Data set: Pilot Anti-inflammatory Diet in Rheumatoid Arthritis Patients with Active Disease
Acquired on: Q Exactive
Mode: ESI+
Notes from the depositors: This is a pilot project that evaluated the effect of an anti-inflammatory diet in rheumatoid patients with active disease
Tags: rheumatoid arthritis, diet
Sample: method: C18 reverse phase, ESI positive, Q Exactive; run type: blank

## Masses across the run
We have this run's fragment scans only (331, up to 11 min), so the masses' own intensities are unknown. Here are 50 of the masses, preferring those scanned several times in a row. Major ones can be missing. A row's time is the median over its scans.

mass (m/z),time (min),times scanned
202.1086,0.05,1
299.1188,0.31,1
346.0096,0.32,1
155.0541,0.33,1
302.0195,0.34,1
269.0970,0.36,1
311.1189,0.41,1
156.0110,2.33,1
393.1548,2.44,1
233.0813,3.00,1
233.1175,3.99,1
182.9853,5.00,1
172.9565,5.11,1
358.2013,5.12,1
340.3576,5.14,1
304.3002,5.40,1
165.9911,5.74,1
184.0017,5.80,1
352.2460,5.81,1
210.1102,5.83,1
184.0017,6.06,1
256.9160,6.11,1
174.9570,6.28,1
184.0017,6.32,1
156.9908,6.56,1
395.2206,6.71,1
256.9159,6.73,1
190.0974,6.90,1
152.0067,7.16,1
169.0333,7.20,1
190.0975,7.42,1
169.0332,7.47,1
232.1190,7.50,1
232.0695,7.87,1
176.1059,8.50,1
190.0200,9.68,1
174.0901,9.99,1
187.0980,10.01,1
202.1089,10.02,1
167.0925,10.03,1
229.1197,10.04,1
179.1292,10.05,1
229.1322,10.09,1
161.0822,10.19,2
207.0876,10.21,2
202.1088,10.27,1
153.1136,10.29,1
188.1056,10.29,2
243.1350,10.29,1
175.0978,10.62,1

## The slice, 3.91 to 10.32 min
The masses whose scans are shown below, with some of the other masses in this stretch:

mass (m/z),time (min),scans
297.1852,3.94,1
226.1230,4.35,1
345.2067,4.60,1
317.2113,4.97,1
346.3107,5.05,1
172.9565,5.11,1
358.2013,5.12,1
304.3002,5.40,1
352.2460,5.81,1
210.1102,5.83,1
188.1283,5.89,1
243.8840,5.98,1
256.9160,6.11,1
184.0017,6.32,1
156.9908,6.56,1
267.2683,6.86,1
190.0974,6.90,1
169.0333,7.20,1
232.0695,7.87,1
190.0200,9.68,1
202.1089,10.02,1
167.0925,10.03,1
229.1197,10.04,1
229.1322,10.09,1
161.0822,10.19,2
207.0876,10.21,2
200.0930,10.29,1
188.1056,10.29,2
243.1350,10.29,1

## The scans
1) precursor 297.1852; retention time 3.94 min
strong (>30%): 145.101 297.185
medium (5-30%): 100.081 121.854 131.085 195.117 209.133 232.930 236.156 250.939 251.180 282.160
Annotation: Composition C20H25O2+; not identified further. Likely class: Prenol lipids.
Peaks: 131.085: C10H11+ (C10H14O2 lost); 145.101: C11H13+ (C9H12O2 lost); 195.117: C15H15+ (C5H10O2 lost); 209.133: C16H17+ (C4H8O2 lost); 236.156: C18H20+•; 251.180: C19H23+ (CH2O2 lost); 297.185: C20H25O2+ precursor

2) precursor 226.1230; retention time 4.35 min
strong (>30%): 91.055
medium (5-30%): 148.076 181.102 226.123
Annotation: C15H16NO+; most likely C15H15NO as [M+H]+. No structure assigned.
Chance of each structure for C15H15NO [M+H]+: N,N-dibenzylformamide, O=CN(Cc1ccccc1)Cc1ccccc1: 0.35; N-Benzyl-2-phenylacetamide, O=C(Cc1ccccc1)NCc1ccccc1: 0.12; not listed: 0.53
Peaks: 91.055: C7H7+ (C8H9NO lost); 148.076: C9H10NO+ (C6H6 lost); 181.102: C14H13+ (CH3NO lost); 226.123: C15H16NO+ precursor

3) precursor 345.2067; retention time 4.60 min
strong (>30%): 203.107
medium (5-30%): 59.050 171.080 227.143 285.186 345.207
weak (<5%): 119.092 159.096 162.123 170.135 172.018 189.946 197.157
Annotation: C21H29O4+; most likely C21H28O4 as [M+H]+. No structure assigned.
Chance of each structure for C21H28O4 [M+H]+: Methyl 15-hydroxy-7-oxodehydroabietate, COC(=O)C1(C)CCCC2(C)c3ccc(C(C)(C)O)cc3C(=O)CC12: 0.38; COC(=O)C1(C)CCCC2(C)c3cc(OC)c(C(C)=O)cc3CCC12: 0.27; COC(=O)C1(C)CCCC2(C)c3cc(O)c(C(C)C)cc3C(=O)CC12: 0.05; not listed: 0.30
Peaks: 59.050: C3H7O+; 171.080: C12H11O+ (C9H18O3 lost); 203.107: C13H15O2+ (C8H14O2 lost); 227.143: C16H19O+ (C5H10O3 lost); 285.186: C19H25O2+ (C2H4O2 lost); 345.207: C21H29O4+ precursor

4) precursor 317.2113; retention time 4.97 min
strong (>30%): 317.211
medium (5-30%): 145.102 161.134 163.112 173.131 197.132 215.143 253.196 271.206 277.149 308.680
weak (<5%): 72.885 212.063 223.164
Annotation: Composition C20H29O3+; not identified further.
Chance of each structure for C20H28O3 [M+H]+: 7-oxo-13-epi-pimara-8,15-dien-18-oic acid, C=CC1(C)CCC2=C(C1)C(=O)CC1C(C)(C(=O)O)CCCC21C: 0.10; not listed: 0.90
Peaks: 145.102: C11H13+ (C9H16O3 lost); 163.112: C11H15O+ (C9H14O2 lost); 197.132: C15H17+ (C5H12O3 lost); 215.143: C15H19O+ (C5H10O2 lost); 253.196: C19H25+ (CH2O2 + H2O lost); 271.206: C19H27O+ (CH2O2 lost); 317.211: C20H29O3+ precursor

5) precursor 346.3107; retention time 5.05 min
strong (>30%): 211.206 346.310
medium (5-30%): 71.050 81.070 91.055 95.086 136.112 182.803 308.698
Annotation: C23H40NO+; most likely C23H40NO as [M]+. No structure assigned. Likely class: Benzene and substituted derivatives.
Chance of each structure for C23H40NO [M]+: CCCCCCCCCCC(=O)CCC[N+](C)(C)Cc1ccccc1 (in silico): 0.17; not listed: 0.83
Peaks: 71.050: C4H7O+; 81.070: C6H9+; 91.055: C7H7+; 95.086: C7H11+; 136.112: C9H14N+; 211.206: C14H27O+ (C9H13N lost); 346.310: C23H40NO+ precursor

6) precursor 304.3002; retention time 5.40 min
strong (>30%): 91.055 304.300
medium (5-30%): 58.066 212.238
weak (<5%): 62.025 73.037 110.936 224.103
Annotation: Composition C21H38N+; not identified further. Likely class: Benzene and substituted derivatives.
Peaks: 58.066: C3H8N+; 91.055: C7H7+; 212.238: C14H30N+ (C7H8 lost); 304.300: C21H38N+ precursor

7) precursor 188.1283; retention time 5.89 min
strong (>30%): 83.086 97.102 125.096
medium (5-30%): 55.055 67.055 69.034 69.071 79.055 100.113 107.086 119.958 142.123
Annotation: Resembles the [M+H]+ spectrum of Azelaic acid (O=C(O)CCCCCCCC(=O)O, m/z 189.1121); the precursor differs by +HN -O. Ion C9H18NO3+, neutral C9H17NO3. Reads as O replaced by NH (such as acid to amide). The scaffold is a hypothesis.
Peaks: 55.055: C4H7+ (C5H11NO3 lost); 67.055: C5H7+ (C4H11NO3 lost); 69.034: C4H5O+ (C5H13NO2 lost); 69.071: C5H9+ (C4H9NO3 lost); 79.055: C6H7+; 83.086: C6H11+ (C3H7NO3 lost); 97.102: C7H13+ (C2H5NO3 lost); 100.113: C6H14N+ (C3H4O3 lost); 107.086: C8H11+; 125.096: C8H13O+ (CH5NO2 lost); 142.123: C8H16NO+ (CH2O2 lost)

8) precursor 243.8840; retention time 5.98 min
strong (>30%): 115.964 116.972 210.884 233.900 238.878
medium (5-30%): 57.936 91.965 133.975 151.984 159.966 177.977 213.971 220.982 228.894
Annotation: Likely inorganic or metal-containing ion.

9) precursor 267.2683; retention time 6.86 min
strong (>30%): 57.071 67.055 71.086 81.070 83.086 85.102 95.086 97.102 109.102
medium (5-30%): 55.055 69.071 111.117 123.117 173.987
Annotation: Composition C18H35O+; not identified further.
Peaks: 55.055: C4H7+; 57.071: C4H9+; 67.055: C5H7+; 69.071: C5H9+ (C13H26O lost); 71.086: C5H11+ (C13H24O lost); 81.070: C6H9+ (C12H26O lost); 83.086: C6H11+ (C12H24O lost); 85.102: C6H13+ (C12H22O lost); 95.086: C7H11+ (C11H24O lost); 97.102: C7H13+ (C11H22O lost); 109.102: C8H13+ (C10H22O lost); 111.117: C8H15+ (C10H20O lost); 123.117: C9H15+ (C9H20O lost)

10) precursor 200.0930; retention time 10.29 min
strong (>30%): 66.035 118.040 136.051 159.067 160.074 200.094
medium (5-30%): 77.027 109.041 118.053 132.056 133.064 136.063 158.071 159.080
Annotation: Composition C10H10N5+; not identified further.
Peaks: 66.035: C4H4N+ (C6H6N4 lost); 118.040: C6H4N3+ (C4H6N2 lost); 118.053: C7H6N2+•; 132.056: C7H6N3+ (C3H4N2 lost); 133.064: C7H7N3+•; 136.063: C5H6N5+ (C5H4 lost); 158.071: C9H8N3+ (CH2N2 lost); 159.067: C8H7N4+ (C2H3N lost); 159.080: C9H9N3+•; 160.074: C8H8N4+•; 200.094: C10H10N5+ precursor

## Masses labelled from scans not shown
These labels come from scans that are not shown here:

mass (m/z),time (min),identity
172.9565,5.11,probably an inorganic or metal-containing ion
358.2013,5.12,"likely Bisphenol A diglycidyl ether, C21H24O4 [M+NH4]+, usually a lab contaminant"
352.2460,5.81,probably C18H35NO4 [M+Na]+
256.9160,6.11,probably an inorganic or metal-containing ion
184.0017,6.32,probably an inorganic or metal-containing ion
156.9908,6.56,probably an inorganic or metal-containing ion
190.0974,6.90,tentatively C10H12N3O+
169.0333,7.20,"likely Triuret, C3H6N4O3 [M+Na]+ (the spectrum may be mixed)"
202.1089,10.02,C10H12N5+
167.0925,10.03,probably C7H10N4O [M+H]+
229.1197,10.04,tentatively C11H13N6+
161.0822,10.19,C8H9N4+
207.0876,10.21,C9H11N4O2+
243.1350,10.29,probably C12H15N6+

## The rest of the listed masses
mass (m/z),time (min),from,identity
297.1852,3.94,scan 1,C20H25O2+
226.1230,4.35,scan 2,probably C15H15NO [M+H]+
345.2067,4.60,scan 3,probably C21H28O4 [M+H]+
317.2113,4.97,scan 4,C20H29O3+
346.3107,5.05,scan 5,probably C23H40NO [M]+
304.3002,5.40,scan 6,C21H38N+
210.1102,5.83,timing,probably [M+Na]+ of the molecule that gives 188.1283 (C9H17NO3)
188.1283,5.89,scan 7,probably C9H17NO3 [M+H]+
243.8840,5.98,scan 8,probably an inorganic or metal-containing ion
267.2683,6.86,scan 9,C18H35O+
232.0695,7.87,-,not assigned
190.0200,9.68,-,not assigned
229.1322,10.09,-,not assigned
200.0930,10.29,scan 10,C10H10N5+
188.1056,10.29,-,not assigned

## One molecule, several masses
- At 5.89 min, 2 masses probably come from one molecule, C9H17NO3: 188.1283 [M+H]+ and 210.1102 [M+Na]+.